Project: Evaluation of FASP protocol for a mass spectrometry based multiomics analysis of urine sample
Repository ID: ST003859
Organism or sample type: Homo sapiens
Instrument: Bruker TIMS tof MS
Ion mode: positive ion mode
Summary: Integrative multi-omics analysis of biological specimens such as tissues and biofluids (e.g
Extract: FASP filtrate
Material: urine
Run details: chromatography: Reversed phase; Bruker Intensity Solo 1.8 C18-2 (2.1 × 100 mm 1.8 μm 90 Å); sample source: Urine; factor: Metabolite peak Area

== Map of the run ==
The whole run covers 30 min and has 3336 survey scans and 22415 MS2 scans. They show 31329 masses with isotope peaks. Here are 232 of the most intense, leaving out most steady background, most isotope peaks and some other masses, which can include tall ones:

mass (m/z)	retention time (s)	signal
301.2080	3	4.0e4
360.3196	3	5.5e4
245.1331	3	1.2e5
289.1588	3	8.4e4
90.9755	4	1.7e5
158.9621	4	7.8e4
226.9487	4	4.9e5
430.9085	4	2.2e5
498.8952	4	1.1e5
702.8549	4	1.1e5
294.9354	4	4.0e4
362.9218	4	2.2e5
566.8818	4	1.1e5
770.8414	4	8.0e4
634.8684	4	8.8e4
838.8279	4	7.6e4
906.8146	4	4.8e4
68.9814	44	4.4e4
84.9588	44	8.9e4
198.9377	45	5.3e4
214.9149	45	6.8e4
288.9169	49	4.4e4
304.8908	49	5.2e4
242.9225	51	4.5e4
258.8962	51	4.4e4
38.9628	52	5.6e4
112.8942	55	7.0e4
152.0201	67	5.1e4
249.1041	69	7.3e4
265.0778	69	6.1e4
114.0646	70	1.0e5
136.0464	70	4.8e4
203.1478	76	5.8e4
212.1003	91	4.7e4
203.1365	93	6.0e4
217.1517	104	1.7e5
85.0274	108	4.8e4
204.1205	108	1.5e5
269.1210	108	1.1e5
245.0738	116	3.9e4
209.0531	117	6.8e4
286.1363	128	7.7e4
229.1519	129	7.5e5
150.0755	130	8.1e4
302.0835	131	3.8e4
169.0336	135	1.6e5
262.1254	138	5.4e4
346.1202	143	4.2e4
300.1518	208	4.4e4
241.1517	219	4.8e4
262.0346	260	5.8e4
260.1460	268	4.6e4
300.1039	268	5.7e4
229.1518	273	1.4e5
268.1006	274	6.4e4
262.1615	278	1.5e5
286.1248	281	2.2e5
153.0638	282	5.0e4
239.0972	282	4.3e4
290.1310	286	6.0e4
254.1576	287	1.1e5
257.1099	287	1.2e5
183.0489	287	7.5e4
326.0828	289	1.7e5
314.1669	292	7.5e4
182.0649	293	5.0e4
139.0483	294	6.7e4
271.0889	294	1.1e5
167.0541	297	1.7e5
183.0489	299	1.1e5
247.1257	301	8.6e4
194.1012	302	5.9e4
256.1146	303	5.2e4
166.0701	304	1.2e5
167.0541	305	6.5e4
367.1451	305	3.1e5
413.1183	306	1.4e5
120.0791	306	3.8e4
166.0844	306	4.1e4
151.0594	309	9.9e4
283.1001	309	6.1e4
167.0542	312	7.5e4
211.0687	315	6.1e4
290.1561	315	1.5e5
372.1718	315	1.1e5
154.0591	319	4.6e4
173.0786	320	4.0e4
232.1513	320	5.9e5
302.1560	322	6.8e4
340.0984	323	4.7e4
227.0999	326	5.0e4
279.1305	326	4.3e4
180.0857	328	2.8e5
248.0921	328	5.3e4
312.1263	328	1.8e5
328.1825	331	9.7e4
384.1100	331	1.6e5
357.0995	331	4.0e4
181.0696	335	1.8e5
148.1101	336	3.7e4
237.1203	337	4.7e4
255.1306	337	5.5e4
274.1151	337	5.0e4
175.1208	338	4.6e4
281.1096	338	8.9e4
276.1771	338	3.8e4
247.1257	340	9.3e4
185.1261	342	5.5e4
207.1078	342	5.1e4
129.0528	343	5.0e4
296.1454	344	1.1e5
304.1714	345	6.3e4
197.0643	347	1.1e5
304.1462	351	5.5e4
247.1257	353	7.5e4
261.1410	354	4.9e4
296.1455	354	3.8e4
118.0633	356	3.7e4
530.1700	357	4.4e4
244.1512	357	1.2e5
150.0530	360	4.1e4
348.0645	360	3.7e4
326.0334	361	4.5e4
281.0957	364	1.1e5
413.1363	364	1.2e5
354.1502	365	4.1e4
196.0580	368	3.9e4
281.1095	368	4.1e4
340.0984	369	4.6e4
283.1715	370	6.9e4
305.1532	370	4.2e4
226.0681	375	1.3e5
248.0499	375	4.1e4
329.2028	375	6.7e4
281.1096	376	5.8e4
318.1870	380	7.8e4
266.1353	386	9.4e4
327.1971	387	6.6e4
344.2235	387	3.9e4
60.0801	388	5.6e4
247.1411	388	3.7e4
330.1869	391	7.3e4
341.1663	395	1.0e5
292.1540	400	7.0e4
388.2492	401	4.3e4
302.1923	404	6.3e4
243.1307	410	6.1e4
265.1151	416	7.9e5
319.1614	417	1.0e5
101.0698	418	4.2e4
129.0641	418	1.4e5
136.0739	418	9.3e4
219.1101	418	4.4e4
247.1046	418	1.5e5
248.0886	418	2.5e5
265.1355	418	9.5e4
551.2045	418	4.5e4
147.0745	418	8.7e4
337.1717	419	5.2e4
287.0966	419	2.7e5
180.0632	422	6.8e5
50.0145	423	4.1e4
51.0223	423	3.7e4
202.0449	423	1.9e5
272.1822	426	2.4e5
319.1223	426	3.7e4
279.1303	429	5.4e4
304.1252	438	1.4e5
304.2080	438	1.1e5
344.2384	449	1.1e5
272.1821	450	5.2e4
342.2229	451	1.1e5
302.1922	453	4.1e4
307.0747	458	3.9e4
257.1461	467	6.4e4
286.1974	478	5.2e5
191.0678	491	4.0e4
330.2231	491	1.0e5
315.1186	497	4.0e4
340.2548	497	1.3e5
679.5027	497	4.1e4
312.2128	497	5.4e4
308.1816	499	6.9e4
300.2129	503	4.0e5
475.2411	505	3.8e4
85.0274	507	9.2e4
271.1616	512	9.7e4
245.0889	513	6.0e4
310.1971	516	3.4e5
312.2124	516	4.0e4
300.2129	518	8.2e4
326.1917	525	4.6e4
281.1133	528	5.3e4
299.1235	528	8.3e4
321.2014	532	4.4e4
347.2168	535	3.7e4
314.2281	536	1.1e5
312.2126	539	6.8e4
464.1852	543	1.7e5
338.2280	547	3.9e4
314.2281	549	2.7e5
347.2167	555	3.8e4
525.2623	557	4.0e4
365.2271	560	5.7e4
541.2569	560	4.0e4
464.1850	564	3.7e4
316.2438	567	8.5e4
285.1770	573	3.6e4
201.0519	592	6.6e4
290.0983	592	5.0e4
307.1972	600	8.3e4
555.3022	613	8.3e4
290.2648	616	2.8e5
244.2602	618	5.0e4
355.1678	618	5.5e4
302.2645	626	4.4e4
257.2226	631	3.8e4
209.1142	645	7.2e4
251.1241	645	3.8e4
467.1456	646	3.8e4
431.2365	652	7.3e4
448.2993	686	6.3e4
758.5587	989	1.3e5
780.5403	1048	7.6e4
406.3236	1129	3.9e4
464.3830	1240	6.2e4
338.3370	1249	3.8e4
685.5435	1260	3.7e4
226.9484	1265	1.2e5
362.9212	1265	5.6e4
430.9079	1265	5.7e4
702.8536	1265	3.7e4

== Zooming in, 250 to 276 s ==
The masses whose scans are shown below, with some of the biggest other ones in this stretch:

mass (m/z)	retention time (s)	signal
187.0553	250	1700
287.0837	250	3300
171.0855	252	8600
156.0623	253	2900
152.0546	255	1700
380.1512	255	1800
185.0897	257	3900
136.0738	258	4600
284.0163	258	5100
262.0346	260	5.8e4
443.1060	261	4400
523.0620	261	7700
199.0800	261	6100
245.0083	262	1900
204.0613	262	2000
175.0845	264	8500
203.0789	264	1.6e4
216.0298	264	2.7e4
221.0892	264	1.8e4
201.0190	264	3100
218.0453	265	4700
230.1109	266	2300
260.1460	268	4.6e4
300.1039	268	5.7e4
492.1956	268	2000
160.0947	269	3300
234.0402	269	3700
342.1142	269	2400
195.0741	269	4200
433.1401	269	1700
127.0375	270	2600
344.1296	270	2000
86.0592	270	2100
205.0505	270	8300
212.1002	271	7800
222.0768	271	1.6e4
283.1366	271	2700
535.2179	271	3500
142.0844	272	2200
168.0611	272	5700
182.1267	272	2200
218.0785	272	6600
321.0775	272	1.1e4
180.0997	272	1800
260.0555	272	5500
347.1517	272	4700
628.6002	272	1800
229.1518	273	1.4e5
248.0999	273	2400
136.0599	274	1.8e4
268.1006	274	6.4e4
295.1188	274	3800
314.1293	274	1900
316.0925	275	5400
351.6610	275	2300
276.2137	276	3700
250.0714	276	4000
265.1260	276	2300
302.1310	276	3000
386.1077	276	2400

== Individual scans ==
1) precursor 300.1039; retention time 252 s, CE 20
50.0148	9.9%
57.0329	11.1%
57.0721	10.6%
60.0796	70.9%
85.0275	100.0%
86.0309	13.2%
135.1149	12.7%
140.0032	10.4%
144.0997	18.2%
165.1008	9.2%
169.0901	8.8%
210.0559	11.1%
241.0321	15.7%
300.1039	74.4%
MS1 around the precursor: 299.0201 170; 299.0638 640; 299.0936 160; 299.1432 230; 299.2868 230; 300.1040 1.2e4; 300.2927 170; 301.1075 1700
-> C13H18NO7+; most likely C13H17NO7 as [M+H]+. No structure assigned.
Fragment ions:
- 300.1039 C13H18NO7+ (precursor)
- 241.0321 C10H9O7+ (C3H9N lost)
- 210.0559 C13H8NO2+
- 144.0997 C7H14NO2+
- 135.1149 C10H15+
- 85.0275 C4H5O2+
- 60.0796 C3H10N+
- 57.0329 C3H5O+

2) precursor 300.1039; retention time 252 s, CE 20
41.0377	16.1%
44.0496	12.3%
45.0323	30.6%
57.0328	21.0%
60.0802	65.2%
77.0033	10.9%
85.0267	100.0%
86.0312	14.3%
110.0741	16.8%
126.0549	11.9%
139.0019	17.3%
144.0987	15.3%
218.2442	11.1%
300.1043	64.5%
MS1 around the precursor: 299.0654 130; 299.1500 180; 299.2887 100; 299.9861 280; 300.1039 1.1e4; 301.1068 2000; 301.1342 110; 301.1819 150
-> C13H18NO7+; most likely C13H17NO7 as [M+H]+. No structure assigned.
Fragment ions:
- 300.1043 C13H18NO7+ (precursor)
- 126.0549 C6H8NO2+
- 85.0267 C4H5O2+
- 60.0802 C3H10N+
- 57.0328 C3H5O+
- 45.0323 C2H5O+
- 44.0496 C2H6N+
- 41.0377 C3H5+

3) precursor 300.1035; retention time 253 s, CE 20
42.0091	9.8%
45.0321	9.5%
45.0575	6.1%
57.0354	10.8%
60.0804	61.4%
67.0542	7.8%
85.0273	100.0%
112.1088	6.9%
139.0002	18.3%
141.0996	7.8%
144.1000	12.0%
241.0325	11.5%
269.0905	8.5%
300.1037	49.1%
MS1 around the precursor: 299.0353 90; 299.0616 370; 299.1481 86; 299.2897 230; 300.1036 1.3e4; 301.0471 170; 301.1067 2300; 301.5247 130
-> C13H18NO7+; most likely C13H17NO7 as [M+H]+. No structure assigned. Class: Furans.
Fragment ions:
- 300.1037 C13H18NO7+ (precursor)
- 241.0325 C10H9O7+ (C3H9N lost)
- 144.1000 C7H14NO2+
- 85.0273 C4H5O2+
- 67.0542 C5H7+
- 60.0804 C3H10N+
- 45.0321 C2H5O+
Possible structures for C13H17NO7 [M+H]+ (probability):
- 20% C[N+](C)(C)CC(CC(=O)[O-])OC(=O)c1ccc(C(=O)O)o1 (in silico)
- 80% not listed

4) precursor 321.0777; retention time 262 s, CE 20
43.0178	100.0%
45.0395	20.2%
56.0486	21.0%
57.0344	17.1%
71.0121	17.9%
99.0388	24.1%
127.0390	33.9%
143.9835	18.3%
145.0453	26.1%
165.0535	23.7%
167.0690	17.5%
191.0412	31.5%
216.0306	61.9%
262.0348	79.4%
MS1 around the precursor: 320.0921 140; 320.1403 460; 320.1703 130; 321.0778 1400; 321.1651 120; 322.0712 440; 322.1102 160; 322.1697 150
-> Ion formula probably C12H17O10+. This scan alone may not settle the call. Some main peaks are unassigned, so the spectrum may be mixed.

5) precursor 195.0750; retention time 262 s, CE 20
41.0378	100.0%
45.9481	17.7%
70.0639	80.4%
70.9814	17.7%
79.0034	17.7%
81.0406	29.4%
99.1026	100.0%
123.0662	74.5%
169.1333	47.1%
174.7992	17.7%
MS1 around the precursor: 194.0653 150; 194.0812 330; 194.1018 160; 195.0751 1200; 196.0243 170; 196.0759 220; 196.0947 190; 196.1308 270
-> Ion formula probably C9H11N2O3+. Another ion of the same compound would help confirm this.
Fragment ions:
- 70.0639 C4H8N+
- 41.0378 C3H5+

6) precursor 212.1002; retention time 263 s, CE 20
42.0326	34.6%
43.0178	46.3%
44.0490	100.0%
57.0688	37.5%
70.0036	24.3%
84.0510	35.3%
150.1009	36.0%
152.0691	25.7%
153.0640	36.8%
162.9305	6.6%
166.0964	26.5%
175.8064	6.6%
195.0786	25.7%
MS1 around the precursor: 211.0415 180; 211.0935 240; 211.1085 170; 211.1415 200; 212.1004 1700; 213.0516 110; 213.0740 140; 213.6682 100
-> Ion formula probably C9H14N3O3+. This scan alone may not settle the call.
Fragment ions:
- 166.0964 C8H12N3O+ (CH2O2 lost)
- 153.0640 C7H9N2O2+ (C2H5NO lost)
- 152.0691 C8H10NO2+ (CH4N2O lost)
- 150.1009 C8H12N3+ (CH2O3 lost)
- 57.0688 C4H9+
- 44.0490 C2H6N+
- 43.0178 C2H3O+
- 42.0326 C2H4N+

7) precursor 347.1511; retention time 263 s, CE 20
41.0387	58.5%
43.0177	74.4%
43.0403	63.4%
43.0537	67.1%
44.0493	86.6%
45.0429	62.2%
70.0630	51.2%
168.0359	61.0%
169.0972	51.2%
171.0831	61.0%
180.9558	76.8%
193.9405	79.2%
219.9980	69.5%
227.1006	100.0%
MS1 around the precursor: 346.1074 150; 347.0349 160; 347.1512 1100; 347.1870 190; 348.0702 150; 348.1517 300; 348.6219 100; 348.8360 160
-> Small ions: 70.0630 C4H8N+, 44.0493 C2H6N+, 43.0537 C3H7+, 43.0177 C2H3O+, 41.0387 C3H5+. No confident formula. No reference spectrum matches.

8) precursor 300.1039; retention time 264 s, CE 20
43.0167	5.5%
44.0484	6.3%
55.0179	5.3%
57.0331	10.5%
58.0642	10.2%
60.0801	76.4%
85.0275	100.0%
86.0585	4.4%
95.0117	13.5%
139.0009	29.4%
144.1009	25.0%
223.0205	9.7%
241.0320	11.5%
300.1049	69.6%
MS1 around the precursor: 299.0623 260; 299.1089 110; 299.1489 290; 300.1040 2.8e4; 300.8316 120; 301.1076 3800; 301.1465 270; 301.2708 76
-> C13H18NO7+; most likely C13H17NO7 as [M+H]+. No structure assigned. Class: Furans.
Fragment ions:
- 300.1049 C13H18NO7+ (precursor)
- 241.0320 C10H9O7+ (C3H9N lost)
- 223.0205 C10H7O6+
- 144.1009 C7H14NO2+
- 95.0117 C5H3O2+
- 86.0585 C4H8NO+
- 85.0275 C4H5O2+
- 60.0801 C3H10N+
- 58.0642 C3H8N+
- 57.0331 C3H5O+
- 55.0179 C3H3O+
- 44.0484 C2H6N+
- 43.0167 C2H3O+
Possible structures for C13H17NO7 [M+H]+ (probability):
- 18% C[N+](C)(C)CC(CC(=O)[O-])OC(=O)c1ccc(C(=O)O)o1 (in silico)
- 82% not listed

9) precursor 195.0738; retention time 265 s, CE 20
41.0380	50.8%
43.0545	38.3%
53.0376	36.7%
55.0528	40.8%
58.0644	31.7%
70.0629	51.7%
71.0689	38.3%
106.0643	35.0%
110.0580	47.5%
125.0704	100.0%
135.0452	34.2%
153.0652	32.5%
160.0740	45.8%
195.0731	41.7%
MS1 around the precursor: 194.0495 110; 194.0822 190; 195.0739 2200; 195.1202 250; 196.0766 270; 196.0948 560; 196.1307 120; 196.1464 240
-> Neutral losses: C2H2O to 153.0652. Small ions: 70.0629 C4H8N+, 58.0644 C3H8N+, 55.0528 C4H7+, 43.0545 C3H7+, 41.0380 C3H5+. Tentative formulas, best first: C9H11N2O3+, score 0.35. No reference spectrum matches.

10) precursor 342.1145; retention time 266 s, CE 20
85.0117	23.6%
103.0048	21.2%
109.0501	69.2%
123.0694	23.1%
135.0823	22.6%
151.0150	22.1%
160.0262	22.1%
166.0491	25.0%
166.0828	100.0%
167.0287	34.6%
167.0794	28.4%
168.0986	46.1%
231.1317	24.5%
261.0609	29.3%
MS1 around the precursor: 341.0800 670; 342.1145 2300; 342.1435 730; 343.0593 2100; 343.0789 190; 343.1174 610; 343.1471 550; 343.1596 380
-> Neutral losses: C6H8O6 to 166.0828. No confident formula. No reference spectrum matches.

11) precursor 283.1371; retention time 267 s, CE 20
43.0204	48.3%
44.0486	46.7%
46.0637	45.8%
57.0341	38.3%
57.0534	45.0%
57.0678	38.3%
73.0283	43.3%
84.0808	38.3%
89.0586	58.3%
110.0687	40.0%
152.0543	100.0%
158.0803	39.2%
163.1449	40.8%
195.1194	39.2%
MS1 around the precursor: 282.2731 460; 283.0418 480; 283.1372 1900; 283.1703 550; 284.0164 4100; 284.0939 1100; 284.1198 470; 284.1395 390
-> Small ions: 89.0586 C4H9O2+, 84.0808 C5H10N+, 73.0283 C3H5O2+, 57.0678 C4H9+, 57.0341 C3H5O+, 46.0637 C2H8N+, 44.0486 C2H6N+. No confident formula. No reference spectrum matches.

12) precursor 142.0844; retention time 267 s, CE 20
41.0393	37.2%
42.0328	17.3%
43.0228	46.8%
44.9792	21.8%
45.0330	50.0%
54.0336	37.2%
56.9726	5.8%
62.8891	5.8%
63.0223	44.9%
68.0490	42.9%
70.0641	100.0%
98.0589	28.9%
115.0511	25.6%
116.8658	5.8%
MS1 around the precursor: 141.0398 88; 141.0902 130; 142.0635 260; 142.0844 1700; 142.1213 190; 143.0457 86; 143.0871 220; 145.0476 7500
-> Ion formula probably C7H12NO2+. May be an in-source fragment.
Fragment ions:
- 98.0589 C5H8NO+ (C2H4O lost)
- 70.0641 C4H8N+ (C3H4O2 lost)
- 68.0490 C4H6N+ (C3H6O2 lost)
- 63.0223 C5H3+
- 54.0336 C3H4N+ (C4H8O2 lost)
- 45.0330 C2H5O+ (C5H7NO lost)
- 42.0328 C2H4N+
- 41.0393 C3H5+

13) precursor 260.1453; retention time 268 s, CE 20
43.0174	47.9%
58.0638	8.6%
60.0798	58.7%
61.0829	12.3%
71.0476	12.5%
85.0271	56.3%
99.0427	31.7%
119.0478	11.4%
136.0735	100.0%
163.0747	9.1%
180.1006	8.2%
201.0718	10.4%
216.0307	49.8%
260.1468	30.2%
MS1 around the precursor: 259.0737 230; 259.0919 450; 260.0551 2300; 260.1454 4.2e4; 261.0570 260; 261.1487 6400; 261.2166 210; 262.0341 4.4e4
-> Tentatively the lipid CAR 5:1;O (C12H21NO5, [M+H]+).
Fragment ions:
- 260.1468 C12H22NO5+ (precursor)
- 180.1006 C10H14NO2+
- 163.0747 C10H11O2+
- 136.0735 C8H10NO+
- 119.0478 C8H7O+
- 99.0427 C5H7O2+
- 85.0271 C4H5O2+
- 71.0476 C4H7O+
- 60.0798 C3H10N+
- 58.0638 C3H8N+
- 43.0174 C2H3O+

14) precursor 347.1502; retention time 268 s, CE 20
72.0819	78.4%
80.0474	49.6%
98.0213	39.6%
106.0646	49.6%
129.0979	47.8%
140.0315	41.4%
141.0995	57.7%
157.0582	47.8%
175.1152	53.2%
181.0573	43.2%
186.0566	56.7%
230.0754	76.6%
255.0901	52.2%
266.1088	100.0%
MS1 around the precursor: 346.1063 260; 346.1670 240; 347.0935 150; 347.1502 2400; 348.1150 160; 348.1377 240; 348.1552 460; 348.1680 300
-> Small ions: 72.0819 C4H10N+. No confident formula. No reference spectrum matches.

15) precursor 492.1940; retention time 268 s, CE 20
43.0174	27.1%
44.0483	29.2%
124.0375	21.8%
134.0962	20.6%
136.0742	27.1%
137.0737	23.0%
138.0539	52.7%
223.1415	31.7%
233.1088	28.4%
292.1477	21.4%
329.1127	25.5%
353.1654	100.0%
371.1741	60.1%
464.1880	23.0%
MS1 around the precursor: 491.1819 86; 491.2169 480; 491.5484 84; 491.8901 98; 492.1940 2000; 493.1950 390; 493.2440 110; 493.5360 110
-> Small ions: 44.0483 C2H6N+, 43.0174 C2H3O+. No confident formula. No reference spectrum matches.

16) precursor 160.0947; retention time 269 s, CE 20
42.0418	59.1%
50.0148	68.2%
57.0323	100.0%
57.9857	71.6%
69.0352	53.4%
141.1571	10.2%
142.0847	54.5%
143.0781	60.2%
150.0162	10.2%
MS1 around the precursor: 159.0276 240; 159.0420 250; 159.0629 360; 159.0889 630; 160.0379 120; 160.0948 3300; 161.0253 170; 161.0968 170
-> Ion formula probably C7H14NO3+. Another ion of the same compound would help confirm this. Some main peaks are unassigned, so the spectrum may be mixed.

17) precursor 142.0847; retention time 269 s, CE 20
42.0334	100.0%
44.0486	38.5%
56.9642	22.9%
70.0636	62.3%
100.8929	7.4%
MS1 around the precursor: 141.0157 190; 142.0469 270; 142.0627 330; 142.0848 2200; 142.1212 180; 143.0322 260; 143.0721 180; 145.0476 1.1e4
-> Ion formula C7H12NO2+; adduct and structure open. May be an in-source fragment.
Fragment ions:
- 70.0636 C4H8N+ (C3H4O2 lost)
- 44.0486 C2H6N+ (C5H6O2 lost)
- 42.0334 C2H4N+

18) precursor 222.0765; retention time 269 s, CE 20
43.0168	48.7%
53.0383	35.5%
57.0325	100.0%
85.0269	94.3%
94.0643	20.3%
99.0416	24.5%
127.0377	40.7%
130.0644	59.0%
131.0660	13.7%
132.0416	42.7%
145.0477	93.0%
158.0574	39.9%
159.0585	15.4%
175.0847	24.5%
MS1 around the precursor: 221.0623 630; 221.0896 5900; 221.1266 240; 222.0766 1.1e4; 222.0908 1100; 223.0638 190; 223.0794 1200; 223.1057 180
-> Small ions: 57.0325 C3H5O+, 43.0168 C2H3O+. Tentative formulas, best first: C11H12NO4+, score 0.40; C8H16NO4S+, score 0.30. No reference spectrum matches.

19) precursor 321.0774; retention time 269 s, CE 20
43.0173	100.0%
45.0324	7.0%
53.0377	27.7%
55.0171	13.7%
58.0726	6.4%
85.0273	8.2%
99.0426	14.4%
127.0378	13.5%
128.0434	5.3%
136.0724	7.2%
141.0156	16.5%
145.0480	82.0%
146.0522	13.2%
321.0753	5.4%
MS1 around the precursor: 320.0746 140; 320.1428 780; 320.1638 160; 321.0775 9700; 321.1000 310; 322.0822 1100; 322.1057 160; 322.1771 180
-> C12H17O10+; most likely C12H16O10 as [M+H]+. No structure assigned.
Fragment ions:
- 145.0480 C6H9O4+
- 127.0378 C6H7O3+
- 99.0426 C5H7O2+
- 85.0273 C4H5O2+
- 55.0171 C3H3O+
- 53.0377 C4H5+
- 45.0324 C2H5O+
- 43.0173 C2H3O+

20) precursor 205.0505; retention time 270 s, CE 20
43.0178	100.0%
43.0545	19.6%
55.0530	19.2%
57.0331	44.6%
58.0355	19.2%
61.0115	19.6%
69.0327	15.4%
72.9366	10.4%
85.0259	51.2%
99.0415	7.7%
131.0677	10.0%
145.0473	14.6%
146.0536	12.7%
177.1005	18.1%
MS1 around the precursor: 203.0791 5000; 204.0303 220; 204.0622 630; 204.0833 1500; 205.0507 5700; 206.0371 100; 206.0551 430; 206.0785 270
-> Small ions: 57.0331 C3H5O+, 55.0530 C4H7+, 43.0178 C2H3O+. No confident formula. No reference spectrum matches.

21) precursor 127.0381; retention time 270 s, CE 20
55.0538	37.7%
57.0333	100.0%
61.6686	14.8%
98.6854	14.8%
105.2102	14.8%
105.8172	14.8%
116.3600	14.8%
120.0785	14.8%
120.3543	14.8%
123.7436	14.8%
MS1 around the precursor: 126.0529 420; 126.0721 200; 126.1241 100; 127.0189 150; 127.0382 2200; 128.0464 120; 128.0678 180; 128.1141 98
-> Appears at about the same time as scan 19, whose fragments include this mass, so it may be a piece formed before the scan. Without that clue: Ion formula C6H7O3+; adduct and structure open.
Fragment ions:
- 57.0333 C3H5O+ (C3H2O2 lost)
- 55.0538 C4H7+ (C2O3 lost)

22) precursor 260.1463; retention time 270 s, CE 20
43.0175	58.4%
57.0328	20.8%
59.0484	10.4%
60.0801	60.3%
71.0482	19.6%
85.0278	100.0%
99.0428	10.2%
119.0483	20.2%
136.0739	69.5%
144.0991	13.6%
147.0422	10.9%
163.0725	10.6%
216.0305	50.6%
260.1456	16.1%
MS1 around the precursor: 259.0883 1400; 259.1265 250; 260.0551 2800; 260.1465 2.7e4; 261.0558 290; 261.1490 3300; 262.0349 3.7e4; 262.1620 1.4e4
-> Tentatively the lipid CAR 5:1;O (C12H21NO5, [M+H]+).
Fragment ions:
- 260.1456 C12H22NO5+ (precursor)
- 147.0422 C9H7O2+
- 136.0739 C8H10NO+
- 119.0483 C8H7O+
- 99.0428 C5H7O2+
- 85.0278 C4H5O2+
- 71.0482 C4H7O+
- 60.0801 C3H10N+
- 59.0484 C3H7O+
- 57.0328 C3H5O+
- 43.0175 C2H3O+

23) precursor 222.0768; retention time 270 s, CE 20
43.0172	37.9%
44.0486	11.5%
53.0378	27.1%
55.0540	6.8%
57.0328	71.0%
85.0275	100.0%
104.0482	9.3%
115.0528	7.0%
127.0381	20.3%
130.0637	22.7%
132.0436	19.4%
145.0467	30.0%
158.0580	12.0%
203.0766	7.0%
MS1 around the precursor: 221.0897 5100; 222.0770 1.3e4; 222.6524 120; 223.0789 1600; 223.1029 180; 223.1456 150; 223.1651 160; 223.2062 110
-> Ion formula probably C8H16NO4S+. The call may need more than this one scan.
Fragment ions:
- 127.0381 C6H7O3+
- 85.0275 C4H5O2+
- 57.0328 C3H5O+
- 55.0540 C4H7+
- 53.0378 C4H5+
- 43.0172 C2H3O+

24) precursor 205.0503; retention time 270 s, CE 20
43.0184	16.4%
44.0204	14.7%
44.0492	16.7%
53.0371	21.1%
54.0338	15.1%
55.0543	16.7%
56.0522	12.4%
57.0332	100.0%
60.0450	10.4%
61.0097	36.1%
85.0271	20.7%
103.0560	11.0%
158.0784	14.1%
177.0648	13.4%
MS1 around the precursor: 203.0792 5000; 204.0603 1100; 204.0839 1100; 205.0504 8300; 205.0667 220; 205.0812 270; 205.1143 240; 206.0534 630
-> Small ions: 60.0450 C2H6NO+, 57.0332 C3H5O+, 54.0338 C3H4N+, 44.0492 C2H6N+, 43.0184 C2H3O+. No confident formula. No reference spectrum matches.

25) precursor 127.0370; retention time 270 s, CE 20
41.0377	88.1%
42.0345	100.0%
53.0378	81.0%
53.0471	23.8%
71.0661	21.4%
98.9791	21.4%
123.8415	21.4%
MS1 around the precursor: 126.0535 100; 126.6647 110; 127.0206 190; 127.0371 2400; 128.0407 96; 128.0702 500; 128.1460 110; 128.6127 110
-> Elutes with scan 19, whose fragments include this mass, so it may be a piece formed before the scan. Without that clue: Ion formula probably C6H7O3+. Another ion of the same compound would help confirm this. Some main peaks are unassigned, so the spectrum may be mixed.

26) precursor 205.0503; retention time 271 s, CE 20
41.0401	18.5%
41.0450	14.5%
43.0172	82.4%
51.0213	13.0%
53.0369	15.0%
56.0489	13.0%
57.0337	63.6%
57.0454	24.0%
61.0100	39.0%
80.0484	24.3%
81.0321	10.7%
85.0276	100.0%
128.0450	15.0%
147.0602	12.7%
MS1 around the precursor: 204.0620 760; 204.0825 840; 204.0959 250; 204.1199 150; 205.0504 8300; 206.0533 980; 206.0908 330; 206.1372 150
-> Small ions: 57.0454 C2H5N2+, 57.0337 C3H5O+, 56.0489 C3H6N+, 43.0172 C2H3O+, 41.0401 C3H5+. No confident formula. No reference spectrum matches.

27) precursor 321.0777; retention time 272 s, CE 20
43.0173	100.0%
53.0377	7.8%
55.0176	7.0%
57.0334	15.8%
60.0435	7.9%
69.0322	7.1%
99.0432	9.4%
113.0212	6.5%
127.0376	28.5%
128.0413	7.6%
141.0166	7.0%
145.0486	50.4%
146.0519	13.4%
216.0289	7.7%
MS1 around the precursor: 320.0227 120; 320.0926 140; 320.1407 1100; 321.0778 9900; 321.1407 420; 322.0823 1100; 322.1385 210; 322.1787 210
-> C12H17O10+; most likely C12H16O10 as [M+H]+. No structure assigned.
Fragment ions:
- 145.0486 C6H9O4+
- 141.0166 C6H5O4+
- 127.0376 C6H7O3+
- 113.0212 C5H5O3+
- 99.0432 C5H7O2+
- 69.0322 C4H5O+
- 57.0334 C3H5O+
- 55.0176 C3H3O+
- 53.0377 C4H5+
- 43.0173 C2H3O+

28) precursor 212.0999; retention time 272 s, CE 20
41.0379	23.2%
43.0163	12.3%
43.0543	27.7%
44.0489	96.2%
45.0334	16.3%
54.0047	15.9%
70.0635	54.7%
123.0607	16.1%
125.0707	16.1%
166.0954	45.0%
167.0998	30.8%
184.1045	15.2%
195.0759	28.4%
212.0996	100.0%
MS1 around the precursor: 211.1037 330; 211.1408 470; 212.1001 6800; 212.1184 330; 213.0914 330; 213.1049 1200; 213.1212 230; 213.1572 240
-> Ion formula C9H14N3O3+; adduct and structure open. This scan alone may not settle the call.
Fragment ions:
- 212.0996 C9H14N3O3+ (precursor)
- 195.0759 C9H11N2O3+ (NH3 lost)
- 166.0954 C8H12N3O+ (CH2O2 lost)
- 125.0707 C6H9N2O+ (C3H5NO2 lost)
- 70.0635 C4H8N+
- 45.0334 C2H5O+
- 44.0489 C2H6N+
- 43.0543 C3H7+
- 41.0379 C3H5+

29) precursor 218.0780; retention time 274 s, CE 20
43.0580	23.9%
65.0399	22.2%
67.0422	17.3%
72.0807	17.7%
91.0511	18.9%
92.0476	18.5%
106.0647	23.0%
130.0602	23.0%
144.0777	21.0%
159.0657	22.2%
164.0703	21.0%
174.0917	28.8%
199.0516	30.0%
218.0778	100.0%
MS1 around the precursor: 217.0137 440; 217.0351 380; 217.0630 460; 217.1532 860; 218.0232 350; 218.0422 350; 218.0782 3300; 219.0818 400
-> Neutral losses: C2H2O3 to 144.0777. Small ions: 72.0807 C4H10N+, 65.0399 C5H5+. No confident formula. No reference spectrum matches.

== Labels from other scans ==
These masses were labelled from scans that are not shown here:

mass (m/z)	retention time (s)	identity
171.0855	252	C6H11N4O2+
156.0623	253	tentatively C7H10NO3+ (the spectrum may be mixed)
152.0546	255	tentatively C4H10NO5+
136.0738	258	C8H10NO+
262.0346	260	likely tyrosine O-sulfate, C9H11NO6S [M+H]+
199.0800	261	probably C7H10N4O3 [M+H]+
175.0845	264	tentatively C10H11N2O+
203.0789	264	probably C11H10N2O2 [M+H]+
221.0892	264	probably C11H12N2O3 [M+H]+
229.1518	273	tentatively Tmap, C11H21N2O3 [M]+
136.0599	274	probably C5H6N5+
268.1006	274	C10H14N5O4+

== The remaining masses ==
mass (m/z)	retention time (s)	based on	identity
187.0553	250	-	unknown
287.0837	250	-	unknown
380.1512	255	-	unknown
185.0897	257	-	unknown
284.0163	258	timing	probably [M+Na]+ of the molecule that gives 262.0346 (likely tyrosine O-sulfate)
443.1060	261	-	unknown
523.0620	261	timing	probably [2M+H]+ of the molecule that gives 262.0346 (likely tyrosine O-sulfate)
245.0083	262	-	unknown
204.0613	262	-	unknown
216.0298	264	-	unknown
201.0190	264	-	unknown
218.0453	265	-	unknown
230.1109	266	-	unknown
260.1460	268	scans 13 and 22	tentatively CAR 5:1;O, C12H21NO5 [M+H]+
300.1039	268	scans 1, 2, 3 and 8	probably C13H17NO7 [M+H]+
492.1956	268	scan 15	unknown
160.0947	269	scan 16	tentatively C7H14NO3+ (the spectrum may be mixed)
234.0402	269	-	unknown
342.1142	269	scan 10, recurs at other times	unknown (perhaps background, or a peak's tail)
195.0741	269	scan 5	tentatively C9H11N2O3+
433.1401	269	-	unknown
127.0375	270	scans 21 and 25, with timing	C6H7O3+, probably an in-source fragment of the molecule that gives 321.0775 (C12H16O10)
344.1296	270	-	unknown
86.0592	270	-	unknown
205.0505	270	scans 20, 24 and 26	unknown
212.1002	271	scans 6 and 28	tentatively C9H14N3O3+
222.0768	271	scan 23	tentatively C8H16NO4S+
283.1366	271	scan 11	unknown
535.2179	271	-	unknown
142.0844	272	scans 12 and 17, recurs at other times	tentatively C7H12NO2+ (perhaps background, or a peak's tail)
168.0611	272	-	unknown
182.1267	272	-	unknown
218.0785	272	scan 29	unknown
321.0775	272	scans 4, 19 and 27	probably C12H16O10 [M+H]+
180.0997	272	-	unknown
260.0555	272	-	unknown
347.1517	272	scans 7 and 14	unknown
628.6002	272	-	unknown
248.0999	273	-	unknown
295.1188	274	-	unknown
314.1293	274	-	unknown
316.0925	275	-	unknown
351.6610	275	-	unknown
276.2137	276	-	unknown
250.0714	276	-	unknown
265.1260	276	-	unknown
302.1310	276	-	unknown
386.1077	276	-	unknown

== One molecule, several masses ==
- At 260 s, 3 masses probably come from one molecule, likely tyrosine O-sulfate (C9H11NO6S): 262.0346 [M+H]+, 284.0163 [M+Na]+ and 523.0620 [2M+H]+.
- At 272 s, 2 masses probably come from one molecule, C12H16O10: 321.0775 [M+H]+ and 127.0375 fragment.